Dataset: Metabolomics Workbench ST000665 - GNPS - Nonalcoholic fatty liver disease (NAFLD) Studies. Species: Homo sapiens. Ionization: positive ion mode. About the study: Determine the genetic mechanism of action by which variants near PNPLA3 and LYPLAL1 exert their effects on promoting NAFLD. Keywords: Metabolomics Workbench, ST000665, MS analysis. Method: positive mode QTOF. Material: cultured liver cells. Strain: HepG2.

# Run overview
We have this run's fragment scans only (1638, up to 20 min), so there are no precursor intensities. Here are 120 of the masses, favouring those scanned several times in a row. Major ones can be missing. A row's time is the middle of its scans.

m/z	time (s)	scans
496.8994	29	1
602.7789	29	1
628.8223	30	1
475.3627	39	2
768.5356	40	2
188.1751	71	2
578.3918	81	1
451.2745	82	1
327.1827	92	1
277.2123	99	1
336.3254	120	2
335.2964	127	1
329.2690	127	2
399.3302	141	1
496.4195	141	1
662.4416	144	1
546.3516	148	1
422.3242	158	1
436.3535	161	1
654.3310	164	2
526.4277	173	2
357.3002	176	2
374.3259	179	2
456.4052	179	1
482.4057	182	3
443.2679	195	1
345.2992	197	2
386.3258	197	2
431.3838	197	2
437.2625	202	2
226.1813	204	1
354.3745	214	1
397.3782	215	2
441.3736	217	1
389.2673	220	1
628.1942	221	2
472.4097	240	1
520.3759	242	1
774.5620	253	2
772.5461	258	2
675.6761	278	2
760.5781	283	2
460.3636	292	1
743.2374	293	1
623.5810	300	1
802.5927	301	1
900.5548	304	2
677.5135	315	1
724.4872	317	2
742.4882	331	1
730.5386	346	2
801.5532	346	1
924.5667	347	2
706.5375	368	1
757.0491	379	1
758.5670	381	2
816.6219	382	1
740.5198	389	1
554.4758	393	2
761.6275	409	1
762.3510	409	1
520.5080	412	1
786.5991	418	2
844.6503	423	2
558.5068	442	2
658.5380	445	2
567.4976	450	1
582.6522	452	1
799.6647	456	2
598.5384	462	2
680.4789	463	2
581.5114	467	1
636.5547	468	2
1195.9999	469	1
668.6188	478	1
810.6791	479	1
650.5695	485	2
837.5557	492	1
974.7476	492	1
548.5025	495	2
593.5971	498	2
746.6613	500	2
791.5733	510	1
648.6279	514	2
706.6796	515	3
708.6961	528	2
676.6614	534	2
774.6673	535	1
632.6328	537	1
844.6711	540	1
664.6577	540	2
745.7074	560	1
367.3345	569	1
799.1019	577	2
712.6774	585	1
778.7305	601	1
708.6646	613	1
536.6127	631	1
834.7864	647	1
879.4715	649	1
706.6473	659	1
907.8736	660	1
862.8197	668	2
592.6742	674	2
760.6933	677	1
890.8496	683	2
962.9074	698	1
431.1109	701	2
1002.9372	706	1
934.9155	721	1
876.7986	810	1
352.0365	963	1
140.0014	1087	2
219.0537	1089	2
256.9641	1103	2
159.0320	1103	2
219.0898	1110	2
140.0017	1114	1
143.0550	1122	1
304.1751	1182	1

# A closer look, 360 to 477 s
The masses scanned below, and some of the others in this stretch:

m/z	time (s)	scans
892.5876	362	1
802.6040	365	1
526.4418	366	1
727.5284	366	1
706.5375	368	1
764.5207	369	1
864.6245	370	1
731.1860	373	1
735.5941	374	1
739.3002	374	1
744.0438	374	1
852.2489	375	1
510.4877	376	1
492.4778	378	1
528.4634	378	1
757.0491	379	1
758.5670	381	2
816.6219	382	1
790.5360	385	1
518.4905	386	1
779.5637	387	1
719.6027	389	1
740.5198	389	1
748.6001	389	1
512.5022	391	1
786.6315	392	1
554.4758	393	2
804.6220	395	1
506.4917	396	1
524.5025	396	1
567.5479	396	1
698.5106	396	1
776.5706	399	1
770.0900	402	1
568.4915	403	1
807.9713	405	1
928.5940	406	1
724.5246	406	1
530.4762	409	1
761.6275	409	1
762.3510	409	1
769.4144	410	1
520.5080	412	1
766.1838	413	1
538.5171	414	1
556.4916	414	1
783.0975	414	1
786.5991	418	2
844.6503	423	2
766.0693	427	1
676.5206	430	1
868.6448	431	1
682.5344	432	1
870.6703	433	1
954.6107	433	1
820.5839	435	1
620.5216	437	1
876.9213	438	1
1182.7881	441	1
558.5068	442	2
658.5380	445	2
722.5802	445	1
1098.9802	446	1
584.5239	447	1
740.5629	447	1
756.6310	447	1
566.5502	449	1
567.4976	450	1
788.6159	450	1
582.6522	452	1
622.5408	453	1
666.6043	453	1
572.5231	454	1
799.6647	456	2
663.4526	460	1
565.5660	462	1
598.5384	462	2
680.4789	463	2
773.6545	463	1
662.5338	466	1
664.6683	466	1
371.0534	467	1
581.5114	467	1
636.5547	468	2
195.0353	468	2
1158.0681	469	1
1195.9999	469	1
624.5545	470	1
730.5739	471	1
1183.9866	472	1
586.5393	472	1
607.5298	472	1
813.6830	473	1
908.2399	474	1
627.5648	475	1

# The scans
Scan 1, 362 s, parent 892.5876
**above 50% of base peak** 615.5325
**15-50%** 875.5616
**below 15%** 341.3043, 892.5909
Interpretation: Likely the lipid PI 37:3 (C46H83O13P, [M+NH4]+). Estimated probability 0.83.
Peaks:
- m/z 341.3043 C21H41O3+
- m/z 615.5325 C40H71O4+
- m/z 875.5616 C46H84O13P+ (NH3 lost)
- m/z 892.5909 C46H87NO13P+ precursor

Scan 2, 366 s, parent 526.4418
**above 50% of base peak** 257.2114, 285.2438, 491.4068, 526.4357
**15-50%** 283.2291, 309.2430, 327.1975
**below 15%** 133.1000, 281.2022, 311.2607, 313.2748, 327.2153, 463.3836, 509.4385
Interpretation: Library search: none. Candidate ion formulas, none certain: C31H60NO5+ 0.27. Neutral losses: H2O + NH3 to 491.4068.

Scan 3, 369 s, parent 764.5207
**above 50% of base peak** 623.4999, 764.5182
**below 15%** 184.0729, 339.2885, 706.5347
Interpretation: Fragments are those of a phosphatidylethanolamine. Mass fits PE 38:6, C43H74NO8P, as [M+H]+.
Peaks:
- m/z 339.2885 C21H39O3+
- m/z 764.5182 C43H75NO8P+ precursor

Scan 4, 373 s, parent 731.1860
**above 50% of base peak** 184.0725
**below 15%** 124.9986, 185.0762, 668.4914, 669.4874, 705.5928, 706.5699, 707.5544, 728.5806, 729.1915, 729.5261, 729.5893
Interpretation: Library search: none. Candidate ion formulas, none certain: C40H31N2O12+ 0.09.

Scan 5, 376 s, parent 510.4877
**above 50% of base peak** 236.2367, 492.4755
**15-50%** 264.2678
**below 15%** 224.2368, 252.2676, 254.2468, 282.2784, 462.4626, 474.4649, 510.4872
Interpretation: [M+H]+ of Cer 32:1;O2, C32H63NO3 (rule-based lipid annotation).
Peaks:
- m/z 224.2368 C15H30N+
- m/z 236.2367 C16H30N+
- m/z 254.2468 C16H32NO+
- m/z 264.2678 C18H34N+
- m/z 282.2784 C18H36NO+
- m/z 474.4649 C32H60NO+ (2 H2O lost)
- m/z 492.4755 C32H62NO2+ (H2O lost)
- m/z 510.4872 C32H64NO3+ precursor

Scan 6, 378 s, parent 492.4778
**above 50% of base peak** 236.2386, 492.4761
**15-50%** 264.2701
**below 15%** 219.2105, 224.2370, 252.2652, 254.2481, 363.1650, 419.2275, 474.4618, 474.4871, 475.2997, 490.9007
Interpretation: Comes out with scan 5, and together they fit one molecule, C32H63NO3, as [M+H]+ there and [M+H-H2O]+ here. So this ion is probably C32H62NO2+.
Peaks:
- m/z 224.2370 C15H30N+
- m/z 236.2386 C16H30N+
- m/z 254.2481 C16H32NO+
- m/z 264.2701 C18H34N+
- m/z 492.4761 C32H62NO2+ precursor

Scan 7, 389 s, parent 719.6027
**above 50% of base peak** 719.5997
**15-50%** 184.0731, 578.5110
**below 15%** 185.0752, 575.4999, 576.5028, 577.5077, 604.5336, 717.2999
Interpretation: [M+H]+ of SM 35:0;O2, C40H83N2O6P (rule-based lipid annotation).
Peaks:
- m/z 184.0731 C5H15NO4P+
- m/z 719.5997 C40H84N2O6P+ precursor

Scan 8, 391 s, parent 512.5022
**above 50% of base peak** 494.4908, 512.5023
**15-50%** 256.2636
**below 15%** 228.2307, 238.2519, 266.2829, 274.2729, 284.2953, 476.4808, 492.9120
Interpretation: [M+H]+ of Cer 32:0;O2, C32H65NO3. Estimated probability 0.97.
Peaks:
- m/z 238.2519 C16H32N+
- m/z 256.2636 C16H34NO+
- m/z 284.2953 C18H38NO+
- m/z 476.4808 C32H62NO+ (2 H2O lost)
- m/z 494.4908 C32H64NO2+ (H2O lost)
- m/z 512.5023 C32H66NO3+ precursor

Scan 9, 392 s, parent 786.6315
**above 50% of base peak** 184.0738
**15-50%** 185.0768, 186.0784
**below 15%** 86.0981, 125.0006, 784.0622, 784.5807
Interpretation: Level 4: C45H89NO7P+.
Peaks:
- m/z 125.0006 C2H6O4P+
- m/z 184.0738 C5H15NO4P+

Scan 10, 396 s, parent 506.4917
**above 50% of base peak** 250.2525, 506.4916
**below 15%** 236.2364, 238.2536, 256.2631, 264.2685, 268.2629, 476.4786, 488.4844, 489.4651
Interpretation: Ion formula C33H64NO2+; adduct and structure open. Estimated probability 1.00.
Peaks:
- m/z 238.2536 C16H32N+
- m/z 250.2525 C17H32N+
- m/z 264.2685 C18H34N+
- m/z 268.2629 C17H34NO+
- m/z 488.4844 C33H62NO+ (H2O lost)
- m/z 506.4916 C33H64NO2+ precursor

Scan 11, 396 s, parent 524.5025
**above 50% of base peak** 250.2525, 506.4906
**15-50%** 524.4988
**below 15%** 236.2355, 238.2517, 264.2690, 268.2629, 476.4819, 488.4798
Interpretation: Tentatively the lipid Cer 33:1;O2 (C33H65NO3, [M+H]+). Estimated probability 0.52.
Peaks:
- m/z 238.2517 C16H32N+
- m/z 250.2525 C17H32N+
- m/z 264.2690 C18H34N+
- m/z 268.2629 C17H34NO+
- m/z 476.4819 C32H62NO+ (CH4O2 lost)
- m/z 488.4798 C33H62NO+ (2 H2O lost)
- m/z 506.4906 C33H64NO2+ (H2O lost)
- m/z 524.4988 C33H66NO3+ precursor

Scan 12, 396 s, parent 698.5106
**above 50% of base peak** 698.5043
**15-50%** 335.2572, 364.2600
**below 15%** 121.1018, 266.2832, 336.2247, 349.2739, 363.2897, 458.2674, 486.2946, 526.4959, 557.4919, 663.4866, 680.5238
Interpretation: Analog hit: PE O-38:4 | [M+H]+ | delta -56.0626 | -C4H8. Formula C39H72NO7P, [M+H]+. Treat the relationship as a lead only.
Peaks:
- m/z 121.1018 C9H13+
- m/z 266.2832 C18H36N+
- m/z 335.2572 C21H35O3+
- m/z 363.2897 C23H39O3+
- m/z 364.2600 C18H39NO4P+
- m/z 557.4919 C37H65O3+ (C2H8NO4P lost)
- m/z 698.5043 C39H73NO7P+ precursor

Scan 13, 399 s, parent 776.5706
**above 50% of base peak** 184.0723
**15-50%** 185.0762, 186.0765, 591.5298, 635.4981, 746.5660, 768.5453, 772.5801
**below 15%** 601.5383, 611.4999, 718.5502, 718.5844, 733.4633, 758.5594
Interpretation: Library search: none. Formula: undetermined. Neutral losses: H2O to 758.5594, CH2O to 746.5660.

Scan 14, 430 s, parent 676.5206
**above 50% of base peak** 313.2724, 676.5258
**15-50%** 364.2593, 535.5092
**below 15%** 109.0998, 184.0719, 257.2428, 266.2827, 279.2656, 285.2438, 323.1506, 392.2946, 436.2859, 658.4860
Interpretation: Tentatively the lipid PE O-32:1 (C37H74NO7P, [M+H]+). Estimated probability 0.62.
Peaks:
- m/z 285.2438 C17H33O3+
- m/z 313.2724 C19H37O3+
- m/z 364.2593 C18H39NO4P+
- m/z 535.5092 C35H67O3+ (C2H8NO4P lost)
- m/z 676.5258 C37H75NO7P+ precursor

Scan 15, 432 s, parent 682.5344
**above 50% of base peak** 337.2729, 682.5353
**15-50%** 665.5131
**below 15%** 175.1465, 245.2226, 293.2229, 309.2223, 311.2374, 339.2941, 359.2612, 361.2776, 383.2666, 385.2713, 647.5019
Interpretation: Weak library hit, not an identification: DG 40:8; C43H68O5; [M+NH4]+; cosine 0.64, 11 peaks. Formula: undetermined. Neutral losses: NH3 to 665.5131, H2O + NH3 to 647.5019.

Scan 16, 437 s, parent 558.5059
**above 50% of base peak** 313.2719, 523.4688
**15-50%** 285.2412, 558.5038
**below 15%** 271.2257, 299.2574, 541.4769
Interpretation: The fragments point to diacylglycerol: DG 14:0_16:0, C33H64O5, [M+NH4]+.
Peaks:
- m/z 285.2412 C17H33O3+
- m/z 299.2574 C18H35O3+
- m/z 313.2719 C19H37O3+
- m/z 523.4688 C33H63O4+ (H2O + NH3 lost)
- m/z 558.5038 C33H68NO5+ precursor

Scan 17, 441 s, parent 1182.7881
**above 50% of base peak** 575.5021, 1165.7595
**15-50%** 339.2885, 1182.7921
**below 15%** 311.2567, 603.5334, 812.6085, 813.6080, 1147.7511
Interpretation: Likely formula C61H114O16P2 ([M+NH4]+, ion C61H118NO16P2+). Estimated probability 0.73.
Ranked candidates for C61H114O16P2 [M+NH4]+:
- CCCCCCC=CCCCCCCCC(=O)OC(COC(=O)CCCCCCCC=CCCCCCCCC)COP(=O)(O)OCC(O)COP(=O)(O)OCC(O)COC(=O)CCCCCCCC=CCCCCCCCC (0.10)
- CCCC=CCC=CCCCCCCCC(=O)OC(COC(=O)CCCCCCCCCCCCCCCCC)COP(=O)(O)OCC(O)COP(=O)(O)OCC(O)COC(=O)CCCCCCCC=CCCCCCCCC (0.04)
- CCCCCCC=CCCCCCCCCCC(=O)OCC(O)COP(=O)(O)OCC(O)COP(=O)(O)OCC(COC(=O)CCCCCCCCCC=CCCCCCC)OC(=O)CCCCCCCC=CCCCCCC (0.04)
- other (0.82)
Peaks:
- m/z 311.2567 C19H35O3+
- m/z 339.2885 C21H39O3+
- m/z 1147.7511 C61H113O15P2+ (H2O + NH3 lost)
- m/z 1165.7595 C61H115O16P2+ (NH3 lost)
- m/z 1182.7921 C61H118NO16P2+ precursor

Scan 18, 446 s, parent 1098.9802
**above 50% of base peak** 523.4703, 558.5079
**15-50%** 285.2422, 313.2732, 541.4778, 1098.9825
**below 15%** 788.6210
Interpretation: Appears at about the same time as scan 16, and together they fit one molecule, C33H64O5, as [M+NH4]+ there and [2M+NH4]+ here. So this ion is probably C66H132NO10+.

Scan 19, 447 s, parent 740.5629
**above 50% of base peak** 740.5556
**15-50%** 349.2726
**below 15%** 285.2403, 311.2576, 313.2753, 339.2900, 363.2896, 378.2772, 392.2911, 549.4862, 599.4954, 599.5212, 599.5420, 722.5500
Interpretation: Tentative composition C42H79NO7P+. A better scan would help confirm this. Estimated probability 0.52.
Peaks:
- m/z 311.2576 C19H35O3+
- m/z 313.2753 C19H37O3+
- m/z 339.2900 C21H39O3+
- m/z 349.2726 C22H37O3+
- m/z 363.2896 C23H39O3+
- m/z 392.2911 C20H43NO4P+
- m/z 549.4862 C35H65O4+ (C7H14NO3P lost)
- m/z 599.5420 C40H71O3+ (C2H8NO4P lost)
- m/z 722.5500 C42H77NO6P+ (H2O lost)
- m/z 740.5556 C42H79NO7P+ precursor

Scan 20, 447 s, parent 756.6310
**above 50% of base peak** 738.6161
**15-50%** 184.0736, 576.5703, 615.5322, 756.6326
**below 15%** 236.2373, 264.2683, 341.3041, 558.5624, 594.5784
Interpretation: Ion formula C44H86NO8+; adduct and structure open.

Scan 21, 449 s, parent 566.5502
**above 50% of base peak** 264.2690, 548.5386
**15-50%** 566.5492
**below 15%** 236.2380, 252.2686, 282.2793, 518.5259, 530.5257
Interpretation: The fragments point to ceramide: Cer 18:1;O2/18:0, C36H71NO3, [M+H]+.
Peaks:
- m/z 236.2380 C16H30N+
- m/z 252.2686 C17H34N+
- m/z 264.2690 C18H34N+
- m/z 282.2793 C18H36NO+
- m/z 548.5386 C36H70NO2+ (H2O lost)
- m/z 566.5492 C36H72NO3+ precursor

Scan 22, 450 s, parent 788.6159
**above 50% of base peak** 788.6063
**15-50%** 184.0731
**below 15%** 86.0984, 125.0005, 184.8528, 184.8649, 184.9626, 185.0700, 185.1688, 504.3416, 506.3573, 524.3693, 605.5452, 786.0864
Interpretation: phosphatidylcholine; PC 36:1; C44H86NO8P; [M+H]+.
Peaks:
- m/z 125.0005 C2H6O4P+
- m/z 184.0731 C5H15NO4P+
- m/z 524.3693 C26H55NO7P+

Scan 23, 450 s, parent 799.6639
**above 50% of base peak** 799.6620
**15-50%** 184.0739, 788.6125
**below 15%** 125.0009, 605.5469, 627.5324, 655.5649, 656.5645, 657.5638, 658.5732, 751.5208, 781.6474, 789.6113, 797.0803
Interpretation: Lipid: SM 41:2;O2 (C46H91N2O6P, [M+H]+). Only the total of carbons and double bonds is known.
Peaks:
- m/z 184.0739 C5H15NO4P+
- m/z 799.6620 C46H92N2O6P+ precursor

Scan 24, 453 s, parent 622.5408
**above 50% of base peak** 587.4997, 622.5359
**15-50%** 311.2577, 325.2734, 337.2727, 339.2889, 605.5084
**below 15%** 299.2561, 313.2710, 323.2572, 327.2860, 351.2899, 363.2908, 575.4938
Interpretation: Level 3: DG 35:3 | C38H68O5 | [M+NH4]+.
Peaks:
- m/z 311.2577 C19H35O3+
- m/z 323.2572 C20H35O3+
- m/z 325.2734 C20H37O3+
- m/z 337.2727 C21H37O3+
- m/z 339.2889 C21H39O3+
- m/z 351.2899 C22H39O3+
- m/z 363.2908 C23H39O3+
- m/z 587.4997 C38H67O4+ (H2O + NH3 lost)
- m/z 622.5359 C38H72NO5+ precursor

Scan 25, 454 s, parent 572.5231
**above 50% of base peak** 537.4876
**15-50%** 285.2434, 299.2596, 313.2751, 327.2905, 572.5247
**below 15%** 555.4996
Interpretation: [M+NH4]+ of DG 31:0, C34H66O5 (rule-based lipid annotation).
Peaks:
- m/z 285.2434 C17H33O3+
- m/z 299.2596 C18H35O3+
- m/z 313.2751 C19H37O3+
- m/z 327.2905 C20H39O3+
- m/z 537.4876 C34H65O4+ (H2O + NH3 lost)
- m/z 555.4996 C34H67O5+ (NH3 lost)
- m/z 572.5247 C34H70NO5+ precursor

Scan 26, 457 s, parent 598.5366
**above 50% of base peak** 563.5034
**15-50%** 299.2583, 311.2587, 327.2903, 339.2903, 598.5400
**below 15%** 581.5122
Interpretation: [M+NH4]+ of DG 33:1, C36H68O5 (rule-based lipid annotation).
Peaks:
- m/z 299.2583 C18H35O3+
- m/z 311.2587 C19H35O3+
- m/z 327.2903 C20H39O3+
- m/z 339.2903 C21H39O3+
- m/z 563.5034 C36H67O4+ (H2O + NH3 lost)
- m/z 581.5122 C36H69O5+ (NH3 lost)
- m/z 598.5400 C36H72NO5+ precursor

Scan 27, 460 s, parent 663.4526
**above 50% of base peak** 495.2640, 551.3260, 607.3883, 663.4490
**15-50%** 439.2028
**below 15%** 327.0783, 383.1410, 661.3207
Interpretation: Tris(2,4-di-tert-butylphenyl)phosphate, C42H63O4P, [M+H]+, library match (level 2). SMILES CC(C)(C)c1ccc(OP(=O)(Oc2ccc(C(C)(C)C)cc2C(C)(C)C)Oc2ccc(C(C)(C)C)cc2C(C)(C)C)c(C(C)(C)C)c1.
Peaks:
- m/z 383.1410 C22H24O4P+
- m/z 439.2028 C26H32O4P+
- m/z 495.2640 C30H40O4P+ (C12H24 lost)
- m/z 551.3260 C34H48O4P+ (C8H16 lost)
- m/z 607.3883 C38H56O4P+ (C4H8 lost)
- m/z 663.4490 C42H64O4P+ precursor

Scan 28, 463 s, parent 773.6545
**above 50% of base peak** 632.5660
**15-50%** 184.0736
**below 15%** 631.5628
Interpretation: [M+H]+ of SM 39:1;O2, C44H89N2O6P. Estimated probability 0.96.
Peaks:
- m/z 184.0736 C5H15NO4P+

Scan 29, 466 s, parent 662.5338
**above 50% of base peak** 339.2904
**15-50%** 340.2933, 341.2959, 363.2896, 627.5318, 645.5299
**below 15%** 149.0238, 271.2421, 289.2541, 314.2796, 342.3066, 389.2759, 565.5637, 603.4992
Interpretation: Tentative composition C40H72NO6+. Estimated probability 0.51.
Peaks:
- m/z 149.0238 C8H5O3+
- m/z 271.2421 C20H31+
- m/z 289.2541 C20H33O+
- m/z 339.2904 C21H39O3+
- m/z 363.2896 C23H39O3+
- m/z 603.4992 C38H67O5+ (C2H5NO lost)
- m/z 645.5299 C40H71NO5+•

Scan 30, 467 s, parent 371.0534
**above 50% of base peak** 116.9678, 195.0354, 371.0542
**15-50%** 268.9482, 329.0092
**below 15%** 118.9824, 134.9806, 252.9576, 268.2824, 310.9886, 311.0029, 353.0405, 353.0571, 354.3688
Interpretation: Reads as metal adduct ion. Estimated probability 0.78.

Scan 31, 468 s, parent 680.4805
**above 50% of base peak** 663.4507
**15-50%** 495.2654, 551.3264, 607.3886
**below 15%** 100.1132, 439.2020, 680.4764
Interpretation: Appears at about the same time as scan 27, and together they fit one molecule, C42H63O4P, as [M+H]+ there and [M+NH4]+ here. Likely Tris(2,4-di-tert-butylphenyl)phosphate, CC(C)(C)c1ccc(OP(=O)(Oc2ccc(C(C)(C)C)cc2C(C)(C)C)Oc2ccc(C(C)(C)C)cc2C(C)(C)C)c(C(C)(C)C)c1 (C42H63O4P, [M+NH4]+). Estimated probability 0.73. Class: Organic phosphoric acids and derivatives.
Ranked candidates for C42H63O4P [M+NH4]+:
- Tris(2,4-di-tert-butylphenyl)phosphate, CC(C)(C)c1ccc(OP(=O)(Oc2ccc(C(C)(C)C)cc2C(C)(C)C)Oc2ccc(C(C)(C)C)cc2C(C)(C)C)c(C(C)(C)C)c1 (0.73)
- tris(3,5-ditert-butylphenyl) phosphate, CC(C)(C)c1cc(OP(=O)(Oc2cc(C(C)(C)C)cc(C(C)(C)C)c2)Oc2cc(C(C)(C)C)cc(C(C)(C)C)c2)cc(C(C)(C)C)c1 (0.04)
- other (0.23)
Peaks:
- m/z 439.2020 C26H32O4P+
- m/z 495.2654 C30H40O4P+ (C12H27N lost)
- m/z 551.3264 C34H48O4P+ (C8H19N lost)
- m/z 607.3886 C38H56O4P+ (C4H11N lost)
- m/z 663.4507 C42H64O4P+ (NH3 lost)
- m/z 680.4764 C42H67NO4P+ precursor

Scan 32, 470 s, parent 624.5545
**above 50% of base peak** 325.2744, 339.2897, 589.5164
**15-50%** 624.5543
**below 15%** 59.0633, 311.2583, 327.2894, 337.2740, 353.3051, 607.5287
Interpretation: diacylglycerol; DG 17:1_18:1; C38H70O5; [M+NH4]+.
Peaks:
- m/z 311.2583 C19H35O3+
- m/z 325.2744 C20H37O3+
- m/z 327.2894 C20H39O3+
- m/z 339.2897 C21H39O3+
- m/z 353.3051 C22H41O3+
- m/z 589.5164 C38H69O4+ (H2O + NH3 lost)
- m/z 607.5287 C38H71O5+ (NH3 lost)
- m/z 624.5543 C38H74NO5+ precursor

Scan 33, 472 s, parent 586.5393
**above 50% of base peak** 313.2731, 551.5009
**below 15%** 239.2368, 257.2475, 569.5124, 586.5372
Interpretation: Lipid: DG 16:0_16:0 (C35H68O5, [M+NH4]+).
Peaks:
- m/z 313.2731 C19H37O3+
- m/z 551.5009 C35H67O4+ (H2O + NH3 lost)
- m/z 569.5124 C35H69O5+ (NH3 lost)
- m/z 586.5372 C35H72NO5+ precursor

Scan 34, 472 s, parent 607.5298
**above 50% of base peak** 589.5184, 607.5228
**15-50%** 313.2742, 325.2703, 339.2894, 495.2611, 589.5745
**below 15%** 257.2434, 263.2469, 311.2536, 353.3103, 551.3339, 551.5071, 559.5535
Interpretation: Comes out with scan 32, and the two masses fit one molecule, C38H70O5, as [M+NH4]+ there and [M+H]+ here. So this ion is probably C38H71O5+.
Peaks:
- m/z 313.2742 C19H37O3+
- m/z 339.2894 C21H39O3+
- m/z 551.5071 C35H67O4+ (C3H4O lost)
- m/z 589.5184 C38H69O4+ (H2O lost)

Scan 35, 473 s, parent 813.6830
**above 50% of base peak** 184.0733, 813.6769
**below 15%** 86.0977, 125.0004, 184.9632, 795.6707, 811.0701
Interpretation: sphingomyelin; SM 42:2;O2; C47H93N2O6P; [M+H]+.
Peaks:
- m/z 125.0004 C2H6O4P+
- m/z 184.0733 C5H15NO4P+
- m/z 795.6707 C47H92N2O5P+ (H2O lost)
- m/z 813.6769 C47H94N2O6P+ precursor

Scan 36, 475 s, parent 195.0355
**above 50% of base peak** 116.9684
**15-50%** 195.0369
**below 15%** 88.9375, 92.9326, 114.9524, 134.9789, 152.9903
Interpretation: Reads as inorganic or metal-containing ion. Estimated probability 0.80.

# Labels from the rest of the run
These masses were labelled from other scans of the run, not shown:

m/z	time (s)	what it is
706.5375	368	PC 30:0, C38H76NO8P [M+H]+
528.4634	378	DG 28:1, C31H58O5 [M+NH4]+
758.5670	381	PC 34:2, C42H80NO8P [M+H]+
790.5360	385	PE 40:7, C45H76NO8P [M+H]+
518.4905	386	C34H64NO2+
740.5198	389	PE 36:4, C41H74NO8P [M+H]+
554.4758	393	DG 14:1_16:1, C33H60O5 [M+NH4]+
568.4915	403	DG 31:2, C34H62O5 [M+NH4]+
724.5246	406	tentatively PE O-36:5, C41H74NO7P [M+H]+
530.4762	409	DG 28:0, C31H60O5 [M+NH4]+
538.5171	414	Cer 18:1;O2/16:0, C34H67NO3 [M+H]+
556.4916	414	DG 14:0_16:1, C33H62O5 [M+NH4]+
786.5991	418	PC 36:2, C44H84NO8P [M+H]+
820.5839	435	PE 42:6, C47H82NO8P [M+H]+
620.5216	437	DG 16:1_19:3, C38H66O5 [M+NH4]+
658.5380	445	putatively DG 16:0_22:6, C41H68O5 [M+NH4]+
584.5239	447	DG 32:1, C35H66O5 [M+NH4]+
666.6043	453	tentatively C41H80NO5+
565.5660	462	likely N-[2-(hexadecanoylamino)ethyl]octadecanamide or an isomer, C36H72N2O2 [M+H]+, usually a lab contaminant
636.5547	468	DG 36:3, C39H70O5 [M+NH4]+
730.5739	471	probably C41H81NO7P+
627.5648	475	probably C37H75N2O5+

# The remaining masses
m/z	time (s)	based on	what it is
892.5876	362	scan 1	likely PI 37:3, C46H83O13P [M+NH4]+
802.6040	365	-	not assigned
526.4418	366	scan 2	not assigned
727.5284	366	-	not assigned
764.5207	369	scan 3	PE 38:6, C43H74NO8P [M+H]+
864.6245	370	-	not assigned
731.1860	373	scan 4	not assigned
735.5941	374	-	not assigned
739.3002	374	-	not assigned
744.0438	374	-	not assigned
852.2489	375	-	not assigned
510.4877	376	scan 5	Cer 32:1;O2, C32H63NO3 [M+H]+
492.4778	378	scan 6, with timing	probably [M+H-H2O]+ of the molecule that gives 510.4877 (Cer 32:1;O2)
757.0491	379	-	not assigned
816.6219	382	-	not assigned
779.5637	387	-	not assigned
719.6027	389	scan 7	SM 35:0;O2, C40H83N2O6P [M+H]+
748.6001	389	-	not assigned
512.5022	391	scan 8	Cer 32:0;O2, C32H65NO3 [M+H]+
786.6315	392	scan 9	C45H89NO7P+
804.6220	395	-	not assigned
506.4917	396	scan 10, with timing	probably [M+H-H2O]+ of the molecule that gives 524.5025 (tentatively Cer 33:1;O2)
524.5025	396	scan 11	tentatively Cer 33:1;O2, C33H65NO3 [M+H]+
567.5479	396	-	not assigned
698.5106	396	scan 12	probably C39H72NO7P [M+H]+
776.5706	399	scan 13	not assigned
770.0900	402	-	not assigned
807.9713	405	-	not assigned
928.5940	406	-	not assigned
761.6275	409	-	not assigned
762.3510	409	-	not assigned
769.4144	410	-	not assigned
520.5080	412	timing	probably [M+H-H2O]+ of the molecule that gives 538.5171 (Cer 18:1;O2/16:0)
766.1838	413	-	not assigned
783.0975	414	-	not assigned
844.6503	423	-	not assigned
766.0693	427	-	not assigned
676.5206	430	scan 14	tentatively PE O-32:1, C37H74NO7P [M+H]+
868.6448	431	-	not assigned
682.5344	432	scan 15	not assigned
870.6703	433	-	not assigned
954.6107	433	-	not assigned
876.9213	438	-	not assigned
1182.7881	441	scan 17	probably C61H114O16P2 [M+NH4]+
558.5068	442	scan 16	DG 14:0_16:0, C33H64O5 [M+NH4]+
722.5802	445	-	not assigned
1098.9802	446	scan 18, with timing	probably [2M+NH4]+ of the molecule that gives 558.5068 (DG 14:0_16:0)
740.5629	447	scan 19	tentatively C42H79NO7P+
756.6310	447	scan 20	probably C44H86NO8+
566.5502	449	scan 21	Cer 18:1;O2/18:0, C36H71NO3 [M+H]+
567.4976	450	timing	probably [M+H]+ of the molecule that gives 584.5239 (DG 32:1)
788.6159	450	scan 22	PC 36:1, C44H86NO8P [M+H]+
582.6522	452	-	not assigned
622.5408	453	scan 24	DG 35:3, C38H68O5 [M+NH4]+
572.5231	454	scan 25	DG 31:0, C34H66O5 [M+NH4]+
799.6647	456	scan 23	SM 41:2;O2, C46H91N2O6P [M+H]+
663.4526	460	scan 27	putatively Tris(2,4-di-tert-butylphenyl)phosphate, C42H63O4P [M+H]+, usually a lab contaminant
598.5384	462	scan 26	DG 33:1, C36H68O5 [M+NH4]+
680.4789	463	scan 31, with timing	probably [M+NH4]+ of the molecule that gives 663.4526 (putatively Tris(2,4-di-tert-butylphenyl)phosphate), usually a lab contaminant
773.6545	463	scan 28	SM 39:1;O2, C44H89N2O6P [M+H]+
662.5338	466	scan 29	tentatively C40H72NO6+
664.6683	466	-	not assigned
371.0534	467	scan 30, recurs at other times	probably a metal adduct ion (perhaps background, or a peak's tail)
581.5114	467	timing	probably [M+H]+ of the molecule that gives 598.5384 (DG 33:1)
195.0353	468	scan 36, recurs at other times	probably an inorganic or metal-containing ion (perhaps background, or a peak's tail)
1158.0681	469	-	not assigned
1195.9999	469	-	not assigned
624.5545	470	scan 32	DG 17:1_18:1, C38H70O5 [M+NH4]+
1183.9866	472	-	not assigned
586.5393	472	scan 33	DG 16:0_16:0, C35H68O5 [M+NH4]+
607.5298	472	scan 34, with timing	probably [M+H]+ of the molecule that gives 624.5545 (DG 17:1_18:1)
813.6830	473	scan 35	SM 42:2;O2, C47H93N2O6P [M+H]+
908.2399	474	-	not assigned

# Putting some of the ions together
- At 376 s, 2 masses probably come from one molecule, Cer 32:1;O2 (C32H63NO3): 510.4877 [M+H]+ and 492.4778 [M+H-H2O]+.
- At 396 s, 2 masses probably come from one molecule, tentatively Cer 33:1;O2 (C33H65NO3): 524.5025 [M+H]+ and 506.4917 [M+H-H2O]+.
- At 414 s, 2 masses probably come from one molecule, Cer 18:1;O2/16:0 (C34H67NO3): 538.5171 [M+H]+ and 520.5080 [M+H-H2O]+.
- At 442 s, 2 masses probably come from one molecule, DG 14:0_16:0 (C33H64O5): 558.5068 [M+NH4]+ and 1098.9802 [2M+NH4]+.
- At 447 s, 2 masses probably come from one molecule, DG 32:1 (C35H66O5): 584.5239 [M+NH4]+ and 567.4976 [M+H]+.
- At 460 s, 2 masses probably come from one molecule, putatively Tris(2,4-di-tert-butylphenyl)phosphate (C42H63O4P), usually a lab contaminant: 663.4526 [M+H]+ and 680.4789 [M+NH4]+.
- At 462 s, 2 masses probably come from one molecule, DG 33:1 (C36H68O5): 598.5384 [M+NH4]+ and 581.5114 [M+H]+.
- At 470 s, 2 masses probably come from one molecule, DG 17:1_18:1 (C38H70O5): 624.5545 [M+NH4]+ and 607.5298 [M+H]+.